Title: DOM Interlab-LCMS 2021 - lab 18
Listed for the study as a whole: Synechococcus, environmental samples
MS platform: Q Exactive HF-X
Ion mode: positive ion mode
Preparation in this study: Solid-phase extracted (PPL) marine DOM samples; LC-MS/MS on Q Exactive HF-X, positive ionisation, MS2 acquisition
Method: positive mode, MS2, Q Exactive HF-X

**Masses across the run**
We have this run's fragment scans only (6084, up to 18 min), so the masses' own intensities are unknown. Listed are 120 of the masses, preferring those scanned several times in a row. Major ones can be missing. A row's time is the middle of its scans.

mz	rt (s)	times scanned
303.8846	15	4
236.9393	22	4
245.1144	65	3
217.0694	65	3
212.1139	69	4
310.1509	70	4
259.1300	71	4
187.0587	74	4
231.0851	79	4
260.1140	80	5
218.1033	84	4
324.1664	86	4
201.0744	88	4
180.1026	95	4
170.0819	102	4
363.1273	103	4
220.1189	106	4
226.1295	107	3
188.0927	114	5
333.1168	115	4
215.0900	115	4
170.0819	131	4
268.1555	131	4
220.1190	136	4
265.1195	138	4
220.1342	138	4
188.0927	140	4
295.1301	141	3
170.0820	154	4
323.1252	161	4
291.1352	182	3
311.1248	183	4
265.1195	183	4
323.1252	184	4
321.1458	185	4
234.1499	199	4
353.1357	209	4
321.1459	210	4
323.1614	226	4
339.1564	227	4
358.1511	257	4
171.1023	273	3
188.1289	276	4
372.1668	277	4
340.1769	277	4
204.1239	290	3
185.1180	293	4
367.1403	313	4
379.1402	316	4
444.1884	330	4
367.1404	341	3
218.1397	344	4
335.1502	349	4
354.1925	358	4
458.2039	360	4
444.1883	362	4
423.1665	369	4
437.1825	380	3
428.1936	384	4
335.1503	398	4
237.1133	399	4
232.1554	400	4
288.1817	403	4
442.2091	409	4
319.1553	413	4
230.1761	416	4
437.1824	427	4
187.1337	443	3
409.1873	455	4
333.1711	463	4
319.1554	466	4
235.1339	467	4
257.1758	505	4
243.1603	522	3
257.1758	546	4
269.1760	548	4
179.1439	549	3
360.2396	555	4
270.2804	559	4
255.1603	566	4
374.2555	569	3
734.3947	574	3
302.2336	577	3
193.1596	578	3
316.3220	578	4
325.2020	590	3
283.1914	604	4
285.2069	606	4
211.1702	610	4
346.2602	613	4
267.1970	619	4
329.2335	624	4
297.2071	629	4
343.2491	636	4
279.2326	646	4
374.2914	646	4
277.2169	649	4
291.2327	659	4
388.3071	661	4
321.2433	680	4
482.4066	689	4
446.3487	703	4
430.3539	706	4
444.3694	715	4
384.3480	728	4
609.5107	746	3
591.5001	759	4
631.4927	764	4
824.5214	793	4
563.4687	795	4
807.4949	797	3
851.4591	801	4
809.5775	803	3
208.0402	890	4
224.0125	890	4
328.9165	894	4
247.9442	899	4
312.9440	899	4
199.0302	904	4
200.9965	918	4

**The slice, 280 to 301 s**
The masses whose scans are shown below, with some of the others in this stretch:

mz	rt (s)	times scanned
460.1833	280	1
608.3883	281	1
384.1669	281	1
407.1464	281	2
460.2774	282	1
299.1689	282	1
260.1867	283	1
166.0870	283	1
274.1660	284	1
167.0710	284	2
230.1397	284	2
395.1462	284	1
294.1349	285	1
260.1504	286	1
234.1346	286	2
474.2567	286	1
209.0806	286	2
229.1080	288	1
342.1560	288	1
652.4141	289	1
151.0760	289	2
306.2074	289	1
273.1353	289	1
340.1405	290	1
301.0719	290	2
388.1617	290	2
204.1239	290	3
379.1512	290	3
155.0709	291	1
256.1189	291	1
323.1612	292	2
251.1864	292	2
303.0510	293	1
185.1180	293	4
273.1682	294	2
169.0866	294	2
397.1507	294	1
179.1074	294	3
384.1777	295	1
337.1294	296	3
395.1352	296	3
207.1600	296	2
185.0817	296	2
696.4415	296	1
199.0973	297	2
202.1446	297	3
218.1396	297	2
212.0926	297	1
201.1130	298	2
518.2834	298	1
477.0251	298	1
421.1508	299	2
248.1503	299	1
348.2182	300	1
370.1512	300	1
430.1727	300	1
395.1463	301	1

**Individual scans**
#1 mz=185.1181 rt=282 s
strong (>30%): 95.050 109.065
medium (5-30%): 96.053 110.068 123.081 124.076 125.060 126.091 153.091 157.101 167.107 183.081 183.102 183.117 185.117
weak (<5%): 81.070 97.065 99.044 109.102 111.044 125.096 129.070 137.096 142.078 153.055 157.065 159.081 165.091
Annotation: Composition C10H17O3+; not identified further.
Annotated peaks:
95.050 = C6H7O+ (loss of C4H10O2)
99.044 = C5H7O2+ (loss of C5H10O)
109.065 = C7H9O+ (loss of C3H8O2)
111.044 = C6H7O2+ (loss of C4H10O)
123.081 = C8H11O+ (loss of C2H6O2)
125.060 = C7H9O2+ (loss of C3H8O)
125.096 = C8H13O+ (loss of C2H4O2)
137.096 = C9H13O+ (loss of CH4O2)
153.091 = C9H13O2+ (loss of CH4O)
167.107 = C10H15O2+ (loss of H2O)
185.117 = C10H17O3+ precursor

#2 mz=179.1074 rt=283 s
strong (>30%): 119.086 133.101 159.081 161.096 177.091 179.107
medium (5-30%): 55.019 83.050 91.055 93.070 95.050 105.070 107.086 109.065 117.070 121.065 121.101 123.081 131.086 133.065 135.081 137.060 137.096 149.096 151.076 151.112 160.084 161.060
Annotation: Composition C11H15O2+; not identified further.
Annotated peaks:
55.019 = C3H3O+ (loss of C8H12O)
83.050 = C5H7O+ (loss of C6H8O)
91.055 = C7H7+ (loss of C4H8O2)
93.070 = C7H9+ (loss of C4H6O2)
95.050 = C6H7O+ (loss of C5H8O)
105.070 = C8H9+ (loss of C3H6O2)
107.086 = C8H11+ (loss of C3H4O2)
109.065 = C7H9O+ (loss of C4H6O)
117.070 = C9H9+ (loss of C2H6O2)
119.086 = C9H11+ (loss of C2H4O2)
121.065 = C8H9O+ (loss of C3H6O)
121.101 = C9H13+ (loss of C2H2O2)
123.081 = C8H11O+ (loss of C3H4O)
131.086 = C10H11+ (loss of CH4O2)
133.065 = C9H9O+ (loss of C2H6O)
133.101 = C10H13+ (loss of CH2O2)
135.081 = C9H11O+ (loss of C2H4O)
137.060 = C8H9O2+ (loss of C3H6)
137.096 = C9H13O+ (loss of C2H2O)
149.096 = C10H13O+ (loss of CH2O)
151.076 = C9H11O2+ (loss of C2H4)
151.112 = C10H15O+ (loss of CO)
161.096 = C11H13O+ (loss of H2O)
179.107 = C11H15O2+ precursor

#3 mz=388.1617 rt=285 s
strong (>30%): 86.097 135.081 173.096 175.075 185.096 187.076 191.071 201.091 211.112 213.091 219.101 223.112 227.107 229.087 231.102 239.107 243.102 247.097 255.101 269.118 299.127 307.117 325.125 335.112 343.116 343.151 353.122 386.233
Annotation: Tentative composition C17H26NO9+.
Annotated peaks:
135.081 = C9H11O+
173.096 = C12H13O+
175.075 = C11H11O2+
185.096 = C13H13O+
187.076 = C12H11O2+
191.071 = C11H11O3+ (loss of C6H15NO6)
201.091 = C13H13O2+
211.112 = C15H15O+
213.091 = C14H13O2+
219.101 = C13H15O3+ (loss of C4H11NO6)
223.112 = C16H15O+
227.107 = C15H15O2+
229.087 = C14H13O3+
231.102 = C14H15O3+
239.107 = C16H15O2+
243.102 = C15H15O3+
247.097 = C14H15O4+
307.117 = C16H19O6+
335.112 = C17H19O7+ (loss of 2 H2O + NH3)
353.122 = C17H21O8+ (loss of H2O + NH3)

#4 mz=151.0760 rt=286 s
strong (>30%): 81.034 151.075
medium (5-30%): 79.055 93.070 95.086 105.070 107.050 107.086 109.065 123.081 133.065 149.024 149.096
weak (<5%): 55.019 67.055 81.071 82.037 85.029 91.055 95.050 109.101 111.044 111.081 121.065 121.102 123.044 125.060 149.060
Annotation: Composition C9H11O2+; not identified further.
Annotated peaks:
79.055 = C6H7+ (loss of C3H4O2)
81.034 = C5H5O+ (loss of C4H6O)
81.071 = C6H9+ (loss of C3H2O2)
91.055 = C7H7+ (loss of C2H4O2)
93.070 = C7H9+ (loss of C2H2O2)
95.050 = C6H7O+ (loss of C3H4O)
95.086 = C7H11+ (loss of C2O2)
105.070 = C8H9+ (loss of CH2O2)
107.050 = C7H7O+ (loss of C2H4O)
107.086 = C8H11+ (loss of CO2)
109.065 = C7H9O+ (loss of C2H2O)
123.081 = C8H11O+ (loss of CO)
133.065 = C9H9O+ (loss of H2O)
151.075 = C9H11O2+ precursor

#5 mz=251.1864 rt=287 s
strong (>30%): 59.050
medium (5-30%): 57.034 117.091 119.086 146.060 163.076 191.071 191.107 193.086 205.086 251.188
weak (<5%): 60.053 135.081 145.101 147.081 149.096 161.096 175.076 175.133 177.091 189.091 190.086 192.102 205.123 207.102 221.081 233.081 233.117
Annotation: Tentatively Tetrapropylene glycol, CC(O)COC(C)COC(C)COC(C)CO (C12H26O5, [M+H]+). Likely class: Organooxygen compounds.
Ranked candidates for C12H26O5 [M+H]+:
Tetrapropylene glycol, CC(O)COC(C)COC(C)COC(C)CO: 0.63
CC(O)COC(C)COCC(C)OCC(C)O: 0.06
something else: 0.31
Annotated peaks:
57.034 = C3H5O+
59.050 = C3H7O+ (loss of C9H20O4)
117.091 = C6H13O2+ (loss of C6H14O3)
119.086 = C9H11+
135.081 = C9H11O+
251.188 = C12H27O5+ precursor

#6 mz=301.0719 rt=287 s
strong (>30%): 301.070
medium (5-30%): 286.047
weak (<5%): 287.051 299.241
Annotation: Composition C16H13O6+; not identified further. Likely class: Flavonoids.
Annotated peaks:
286.047 = C15H10O6+•
301.070 = C16H13O6+ precursor

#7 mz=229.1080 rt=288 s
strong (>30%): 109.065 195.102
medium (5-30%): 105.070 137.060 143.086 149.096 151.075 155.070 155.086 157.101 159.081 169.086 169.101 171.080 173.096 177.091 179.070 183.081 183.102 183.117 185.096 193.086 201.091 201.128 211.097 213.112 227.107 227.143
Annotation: Ion C11H17O5+, likely [M+H]+ of C11H16O5; structure open.

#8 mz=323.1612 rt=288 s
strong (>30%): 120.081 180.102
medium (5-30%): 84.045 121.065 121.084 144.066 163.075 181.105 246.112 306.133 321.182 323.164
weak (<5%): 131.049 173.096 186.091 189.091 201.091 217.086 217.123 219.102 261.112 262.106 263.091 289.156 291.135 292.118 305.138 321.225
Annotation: Ion C16H23N2O5+, likely [M+H]+ of C16H22N2O5; structure open. Likely class: Carboxylic acids and derivatives.
Ranked candidates for C16H22N2O5 [M+H]+:
COC(=O)C(N)CCC(=O)NC(Cc1ccccc1)C(=O)OC (in silico): 0.19
something else: 0.81
Annotated peaks:
84.045 = C4H6NO+
120.081 = C8H10N+
121.065 = C8H9O+
131.049 = C9H7O+ (loss of C7H16N2O4)
144.066 = C6H10NO3+ (loss of C10H13NO2)
163.075 = C10H11O2+ (loss of C6H12N2O3)
180.102 = C10H14NO2+ (loss of C6H9NO3)
186.091 = C12H12NO+ (loss of C4H11NO4)
189.091 = C12H13O2+ (loss of C4H10N2O3)
246.112 = C14H16NO3+ (loss of C2H7NO2)
291.135 = C15H19N2O4+ (loss of CH4O)
306.133 = C16H20NO5+ (loss of NH3)
323.164 = C16H23N2O5+ precursor

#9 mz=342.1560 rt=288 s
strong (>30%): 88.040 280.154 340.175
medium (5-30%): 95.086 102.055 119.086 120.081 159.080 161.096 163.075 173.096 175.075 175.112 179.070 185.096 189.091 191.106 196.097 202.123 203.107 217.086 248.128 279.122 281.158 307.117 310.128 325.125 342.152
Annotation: Tentative composition C16H24NO7+.
Annotated peaks:
88.040 = C3H6NO2+
95.086 = C7H11+
102.055 = C4H8NO2+
119.086 = C9H11+
120.081 = C8H10N+
159.080 = C11H11O+ (loss of C5H13NO6)
161.096 = C11H13O+ (loss of C5H11NO6)
163.075 = C10H11O2+ (loss of C6H13NO5)
173.096 = C12H13O+ (loss of C4H11NO6)
175.075 = C11H11O2+ (loss of C5H13NO5)
175.112 = C12H15O+ (loss of C4H9NO6)
179.070 = C10H11O3+ (loss of C6H13NO4)
185.096 = C13H13O+
189.091 = C12H13O2+ (loss of C4H11NO5)
191.106 = C12H15O2+ (loss of C4H9NO5)
196.097 = C10H14NO3+ (loss of C6H10O4)
202.123 = C13H16NO+ (loss of C3H8O6)
203.107 = C13H15O2+ (loss of C3H9NO5)
217.086 = C13H13O3+
248.128 = C14H18NO3+ (loss of C2H6O4)
280.154 = C15H22NO4+ (loss of CH2O3)
310.128 = C15H20NO6+ (loss of CH4O)
342.152 = C16H24NO7+ precursor

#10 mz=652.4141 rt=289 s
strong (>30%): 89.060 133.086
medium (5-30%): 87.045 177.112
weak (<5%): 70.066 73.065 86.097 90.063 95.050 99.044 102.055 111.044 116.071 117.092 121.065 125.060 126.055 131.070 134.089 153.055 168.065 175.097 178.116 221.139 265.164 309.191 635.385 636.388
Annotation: Tentative: HO-PEG14-OH (C28H58O15, [M+NH4]+), OCCOCCOCCOCCOCCOCCOCCOCCOCCOCCOCCOCCOCCOCCO, or a close isomer.
Annotated peaks:
73.065 = C4H9O+
87.045 = C4H7O2+
89.060 = C4H9O2+
117.092 = C6H13O2+
131.070 = C6H11O3+
133.086 = C6H13O3+
175.097 = C8H15O4+
177.112 = C8H17O4+
221.139 = C10H21O5+
635.385 = C28H59O15+ (loss of NH3)

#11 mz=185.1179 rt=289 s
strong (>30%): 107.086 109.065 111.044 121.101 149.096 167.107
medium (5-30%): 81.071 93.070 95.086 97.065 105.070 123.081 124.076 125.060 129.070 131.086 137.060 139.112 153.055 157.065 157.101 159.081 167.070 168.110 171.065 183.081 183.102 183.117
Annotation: Composition C10H17O3+; not identified further.
Annotated peaks:
81.071 = C6H9+ (loss of C4H8O3)
93.070 = C7H9+ (loss of C3H8O3)
95.086 = C7H11+ (loss of C3H6O3)
97.065 = C6H9O+ (loss of C4H8O2)
105.070 = C8H9+
107.086 = C8H11+ (loss of C2H6O3)
109.065 = C7H9O+ (loss of C3H8O2)
111.044 = C6H7O2+ (loss of C4H10O)
121.101 = C9H13+ (loss of CH2O2 + H2O)
123.081 = C8H11O+ (loss of C2H6O2)
125.060 = C7H9O2+ (loss of C3H8O)
131.086 = C10H11+ (loss of 3 H2O)
137.060 = C8H9O2+
139.112 = C9H15O+ (loss of CH2O2)
149.096 = C10H13O+ (loss of 2 H2O)
167.107 = C10H15O2+ (loss of H2O)

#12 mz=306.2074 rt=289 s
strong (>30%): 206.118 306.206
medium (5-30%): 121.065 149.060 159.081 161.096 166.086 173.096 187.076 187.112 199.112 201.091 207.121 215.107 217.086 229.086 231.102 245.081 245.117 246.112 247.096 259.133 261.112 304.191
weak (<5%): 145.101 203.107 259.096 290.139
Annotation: Composition C18H28NO3+; not identified further.
Annotated peaks:
121.065 = C8H9O+ (loss of C10H19NO2)
145.101 = C11H13+ (loss of C7H15NO3)
149.060 = C9H9O2+ (loss of C9H19NO)
159.081 = C11H11O+ (loss of C7H17NO2)
161.096 = C11H13O+ (loss of C7H15NO2)
166.086 = C9H12NO2+ (loss of C9H16O)
173.096 = C12H13O+ (loss of C6H15NO2)
187.112 = C13H15O+ (loss of C5H13NO2)
203.107 = C13H15O2+ (loss of C5H13NO)
206.118 = C12H16NO2+ (loss of C6H12O)
306.206 = C18H28NO3+ precursor

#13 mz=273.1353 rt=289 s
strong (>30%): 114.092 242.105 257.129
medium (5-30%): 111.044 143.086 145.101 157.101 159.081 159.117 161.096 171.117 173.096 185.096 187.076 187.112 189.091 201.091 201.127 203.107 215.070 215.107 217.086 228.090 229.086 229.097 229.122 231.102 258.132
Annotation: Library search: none. No confident formula. By mass alone: 171.117 C13H15+, 157.101 C12H13+, 145.101 C11H13+, 143.086 C11H11+.

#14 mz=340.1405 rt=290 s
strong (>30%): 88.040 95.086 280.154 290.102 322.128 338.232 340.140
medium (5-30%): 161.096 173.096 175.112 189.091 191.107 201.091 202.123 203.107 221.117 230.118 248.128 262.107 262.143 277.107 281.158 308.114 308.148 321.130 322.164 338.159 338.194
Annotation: Tentative composition C16H22NO7+.
Annotated peaks:
88.040 = C3H6NO2+
95.086 = C7H11+
161.096 = C11H13O+ (loss of C5H9NO6)
173.096 = C12H13O+ (loss of C4H9NO6)
175.112 = C12H15O+ (loss of C4H7NO6)
189.091 = C12H13O2+ (loss of C4H9NO5)
191.107 = C12H15O2+ (loss of C4H7NO5)
201.091 = C13H13O2+ (loss of C3H9NO5)
202.123 = C13H16NO+ (loss of C3H6O6)
203.107 = C13H15O2+ (loss of C3H7NO5)
221.117 = C13H17O3+ (loss of C3H5NO4)
230.118 = C14H16NO2+ (loss of C2H6O5)
248.128 = C14H18NO3+ (loss of C2H4O4)
262.107 = C14H16NO4+ (loss of C2H6O3)
262.143 = C15H20NO3+ (loss of CH2O4)
277.107 = C15H17O5+ (loss of CH5NO2)
290.102 = C15H16NO5+
308.114 = C15H18NO6+ (loss of CH4O)
322.128 = C16H20NO6+ (loss of H2O)
340.140 = C16H22NO7+ precursor

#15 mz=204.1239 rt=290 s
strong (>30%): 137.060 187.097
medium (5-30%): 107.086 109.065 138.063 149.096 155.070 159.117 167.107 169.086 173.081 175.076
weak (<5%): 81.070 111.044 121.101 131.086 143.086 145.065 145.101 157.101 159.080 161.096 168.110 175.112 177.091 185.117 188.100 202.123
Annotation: Ion C9H18NO4+, likely [M+NH4]+ of C9H14O4; structure open.
Annotated peaks:
107.086 = C8H11+
109.065 = C7H9O+
137.060 = C8H9O2+
155.070 = C8H11O3+
169.086 = C9H13O3+ (loss of H2O + NH3)
173.081 = C8H13O4+ (loss of CH5N)
187.097 = C9H15O4+ (loss of NH3)

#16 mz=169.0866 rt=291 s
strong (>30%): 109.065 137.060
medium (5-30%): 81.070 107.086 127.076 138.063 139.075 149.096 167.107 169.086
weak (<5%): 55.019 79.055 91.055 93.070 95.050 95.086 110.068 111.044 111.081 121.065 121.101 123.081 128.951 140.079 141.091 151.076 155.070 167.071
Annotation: Composition C9H13O3+; not identified further.
Annotated peaks:
81.070 = C6H9+ (loss of C3H4O3)
93.070 = C7H9+ (loss of C2H4O3)
107.086 = C8H11+ (loss of CH2O3)
109.065 = C7H9O+ (loss of C2H4O2)
127.076 = C7H11O2+ (loss of C2H2O)
137.060 = C8H9O2+ (loss of CH4O)
139.075 = C8H11O2+ (loss of CH2O)
169.086 = C9H13O3+ precursor

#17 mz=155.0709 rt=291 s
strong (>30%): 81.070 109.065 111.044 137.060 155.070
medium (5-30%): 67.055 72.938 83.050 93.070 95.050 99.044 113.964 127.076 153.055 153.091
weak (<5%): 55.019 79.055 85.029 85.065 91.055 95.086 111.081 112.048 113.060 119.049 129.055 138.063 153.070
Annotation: Composition C8H11O3+; not identified further.
Annotated peaks:
67.055 = C5H7+ (loss of C3H4O3)
79.055 = C6H7+ (loss of C2H4O3)
81.070 = C6H9+ (loss of C2H2O3)
83.050 = C5H7O+ (loss of C3H4O2)
85.029 = C4H5O2+ (loss of C4H6O)
85.065 = C5H9O+ (loss of C3H2O2)
91.055 = C7H7+ (loss of CH2O2 + H2O)
93.070 = C7H9+ (loss of CH2O3)
95.050 = C6H7O+ (loss of C2H4O2)
99.044 = C5H7O2+ (loss of C3H4O)
109.065 = C7H9O+ (loss of CH2O2)
111.044 = C6H7O2+ (loss of C2H4O)
111.081 = C7H11O+ (loss of CO2)
113.060 = C6H9O2+ (loss of C2H2O)
127.076 = C7H11O2+ (loss of CO)
129.055 = C6H9O3+ (loss of C2H2)
137.060 = C8H9O2+ (loss of H2O)
155.070 = C8H11O3+ precursor

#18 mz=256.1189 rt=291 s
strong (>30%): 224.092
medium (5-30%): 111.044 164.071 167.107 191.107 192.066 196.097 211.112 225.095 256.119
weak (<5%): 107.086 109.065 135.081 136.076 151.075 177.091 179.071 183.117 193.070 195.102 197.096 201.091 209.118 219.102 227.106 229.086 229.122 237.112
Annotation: Ion C12H18NO5+, likely [M+H]+ of C12H17NO5; structure open.
Annotated peaks:
111.044 = C6H7O2+ (loss of C6H11NO3)
164.071 = C9H10NO2+ (loss of C3H8O3)
167.107 = C10H15O2+ (loss of C2H3NO3)
192.066 = C10H10NO3+
195.102 = C11H15O3+ (loss of CH3NO2)
196.097 = C10H14NO3+ (loss of C2H4O2)
224.092 = C11H14NO4+ (loss of CH4O)
256.119 = C12H18NO5+ precursor

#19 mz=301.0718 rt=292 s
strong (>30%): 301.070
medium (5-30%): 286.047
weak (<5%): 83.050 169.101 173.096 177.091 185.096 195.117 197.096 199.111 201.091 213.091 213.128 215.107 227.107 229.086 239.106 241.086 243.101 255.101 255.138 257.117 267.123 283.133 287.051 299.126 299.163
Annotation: Composition C16H13O6+; not identified further. Likely class: Flavonoids.
Annotated peaks:
83.050 = C5H7O+
169.101 = C13H13+ (loss of C3O6)
185.096 = C13H13O+ (loss of C3O5)
201.091 = C13H13O2+ (loss of C3O4)
213.091 = C14H13O2+ (loss of C2O4)
229.086 = C14H13O3+ (loss of C2O3)
286.047 = C15H10O6+•
301.070 = C16H13O6+ precursor

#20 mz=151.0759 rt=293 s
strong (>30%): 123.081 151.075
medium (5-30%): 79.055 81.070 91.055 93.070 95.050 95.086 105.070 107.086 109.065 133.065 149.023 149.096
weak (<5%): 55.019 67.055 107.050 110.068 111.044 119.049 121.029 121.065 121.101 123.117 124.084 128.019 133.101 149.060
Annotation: Composition C9H11O2+; not identified further.
Annotated peaks:
55.019 = C3H3O+ (loss of C6H8O)
67.055 = C5H7+ (loss of C4H4O2)
79.055 = C6H7+ (loss of C3H4O2)
81.070 = C6H9+ (loss of C3H2O2)
91.055 = C7H7+ (loss of C2H4O2)
93.070 = C7H9+ (loss of C2H2O2)
95.050 = C6H7O+ (loss of C3H4O)
95.086 = C7H11+ (loss of C2O2)
105.070 = C8H9+ (loss of CH2O2)
107.050 = C7H7O+ (loss of C2H4O)
107.086 = C8H11+ (loss of CO2)
109.065 = C7H9O+ (loss of C2H2O)
111.044 = C6H7O2+ (loss of C3H4)
121.065 = C8H9O+ (loss of CH2O)
123.081 = C8H11O+ (loss of CO)
133.065 = C9H9O+ (loss of H2O)
151.075 = C9H11O2+ precursor

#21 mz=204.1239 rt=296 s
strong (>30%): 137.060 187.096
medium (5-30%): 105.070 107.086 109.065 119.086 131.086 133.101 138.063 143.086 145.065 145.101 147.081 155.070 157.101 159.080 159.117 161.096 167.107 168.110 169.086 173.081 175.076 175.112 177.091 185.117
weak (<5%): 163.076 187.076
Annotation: Ion C9H18NO4+, likely [M+NH4]+ of C9H14O4; structure open.
Annotated peaks:
105.070 = C8H9+
107.086 = C8H11+
109.065 = C7H9O+
137.060 = C8H9O2+
155.070 = C8H11O3+
169.086 = C9H13O3+ (loss of H2O + NH3)
173.081 = C8H13O4+ (loss of CH5N)
187.096 = C9H15O4+ (loss of NH3)

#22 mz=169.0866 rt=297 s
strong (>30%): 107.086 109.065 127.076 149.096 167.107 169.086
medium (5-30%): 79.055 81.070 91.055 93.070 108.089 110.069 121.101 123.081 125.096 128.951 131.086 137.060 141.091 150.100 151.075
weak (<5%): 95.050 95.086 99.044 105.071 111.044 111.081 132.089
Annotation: Ion C9H13O3+, likely [M+H]+ of C9H12O3; structure open.

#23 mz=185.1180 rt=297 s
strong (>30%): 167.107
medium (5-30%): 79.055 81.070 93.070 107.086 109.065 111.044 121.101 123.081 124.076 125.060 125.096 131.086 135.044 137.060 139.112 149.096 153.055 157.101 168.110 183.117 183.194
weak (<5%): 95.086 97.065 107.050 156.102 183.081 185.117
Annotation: Composition C10H17O3+; not identified further.
Annotated peaks:
79.055 = C6H7+ (loss of C4H10O3)
81.070 = C6H9+ (loss of C4H8O3)
93.070 = C7H9+ (loss of C3H8O3)
95.086 = C7H11+ (loss of C3H6O3)
107.086 = C8H11+ (loss of C2H6O3)
109.065 = C7H9O+ (loss of C3H8O2)
111.044 = C6H7O2+ (loss of C4H10O)
121.101 = C9H13+ (loss of CH2O2 + H2O)
123.081 = C8H11O+ (loss of C2H6O2)
125.060 = C7H9O2+ (loss of C3H8O)
125.096 = C8H13O+ (loss of C2H4O2)
131.086 = C10H11+ (loss of 3 H2O)
137.060 = C8H9O2+
139.112 = C9H15O+ (loss of CH2O2)
149.096 = C10H13O+ (loss of 2 H2O)
167.107 = C10H15O2+ (loss of H2O)
185.117 = C10H17O3+ precursor

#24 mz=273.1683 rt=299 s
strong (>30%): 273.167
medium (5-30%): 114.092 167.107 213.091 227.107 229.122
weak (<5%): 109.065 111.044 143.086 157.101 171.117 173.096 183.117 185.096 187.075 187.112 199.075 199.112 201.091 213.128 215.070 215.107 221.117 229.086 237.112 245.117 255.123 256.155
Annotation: This mass peaks at the same time as that of scan 5, and together they fit one molecule, C12H26O5, as [M+H]+ there and [M+Na]+ here. The ion is then C12H26NaO5+.

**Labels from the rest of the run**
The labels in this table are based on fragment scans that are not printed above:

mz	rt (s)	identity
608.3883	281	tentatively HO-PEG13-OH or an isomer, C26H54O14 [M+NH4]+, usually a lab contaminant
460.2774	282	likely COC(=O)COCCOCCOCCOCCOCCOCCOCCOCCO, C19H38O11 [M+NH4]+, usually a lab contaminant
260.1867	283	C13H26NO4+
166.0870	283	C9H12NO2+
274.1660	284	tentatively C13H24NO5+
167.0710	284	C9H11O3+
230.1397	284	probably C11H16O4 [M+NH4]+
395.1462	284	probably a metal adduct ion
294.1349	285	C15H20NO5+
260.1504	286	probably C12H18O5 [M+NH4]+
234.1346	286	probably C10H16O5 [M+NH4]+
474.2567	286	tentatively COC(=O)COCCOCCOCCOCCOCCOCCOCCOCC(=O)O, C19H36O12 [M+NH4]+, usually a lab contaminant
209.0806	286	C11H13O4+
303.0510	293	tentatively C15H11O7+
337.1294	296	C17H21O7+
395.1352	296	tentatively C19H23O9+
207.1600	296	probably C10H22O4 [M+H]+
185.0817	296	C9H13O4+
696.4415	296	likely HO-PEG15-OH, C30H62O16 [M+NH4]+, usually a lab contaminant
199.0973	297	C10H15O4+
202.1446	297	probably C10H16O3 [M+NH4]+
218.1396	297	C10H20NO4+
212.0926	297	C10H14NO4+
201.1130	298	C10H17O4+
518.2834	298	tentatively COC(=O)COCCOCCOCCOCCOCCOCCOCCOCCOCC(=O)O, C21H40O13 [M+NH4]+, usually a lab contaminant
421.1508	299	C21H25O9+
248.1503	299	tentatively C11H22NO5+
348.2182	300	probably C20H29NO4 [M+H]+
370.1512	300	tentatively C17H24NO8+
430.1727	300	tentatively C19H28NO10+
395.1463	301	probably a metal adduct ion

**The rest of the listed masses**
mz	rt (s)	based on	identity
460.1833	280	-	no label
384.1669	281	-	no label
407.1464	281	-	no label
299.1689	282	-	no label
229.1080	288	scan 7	probably C11H16O5 [M+H]+
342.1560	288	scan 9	tentatively C16H24NO7+
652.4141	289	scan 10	tentatively HO-PEG14-OH or an isomer, C28H58O15 [M+NH4]+, usually a lab contaminant
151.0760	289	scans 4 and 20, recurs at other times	C9H11O2+ (perhaps background, or a peak's tail)
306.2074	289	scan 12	C18H28NO3+
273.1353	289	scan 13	no label
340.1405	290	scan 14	tentatively C16H22NO7+
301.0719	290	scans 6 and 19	C16H13O6+
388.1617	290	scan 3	tentatively C17H26NO9+
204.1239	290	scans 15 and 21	probably C9H14O4 [M+NH4]+
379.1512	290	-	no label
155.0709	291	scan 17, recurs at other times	C8H11O3+ (perhaps background, or a peak's tail)
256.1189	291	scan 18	probably C12H17NO5 [M+H]+
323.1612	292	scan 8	probably C16H22N2O5 [M+H]+
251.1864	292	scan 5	tentatively Tetrapropylene glycol, C12H26O5 [M+H]+, usually a lab contaminant
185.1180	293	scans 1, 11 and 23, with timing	probably [M+H]+ of the molecule that gives 202.1446 (C10H16O3)
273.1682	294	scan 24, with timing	probably [M+Na]+ of the molecule that gives 251.1864 (tentatively Tetrapropylene glycol), usually a lab contaminant
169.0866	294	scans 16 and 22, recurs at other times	probably C9H12O3 [M+H]+ (perhaps background, or a peak's tail)
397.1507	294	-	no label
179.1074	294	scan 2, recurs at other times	C11H15O2+ (perhaps background, or a peak's tail)
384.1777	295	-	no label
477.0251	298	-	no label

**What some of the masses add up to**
- At 292 s, 2 masses probably come from one molecule, tentatively Tetrapropylene glycol (C12H26O5), usually a lab contaminant: 251.1864 [M+H]+ and 273.1682 [M+Na]+.
- At 297 s, 2 masses probably come from one molecule, C10H16O3: 202.1446 [M+NH4]+ and 185.1180 [M+H]+.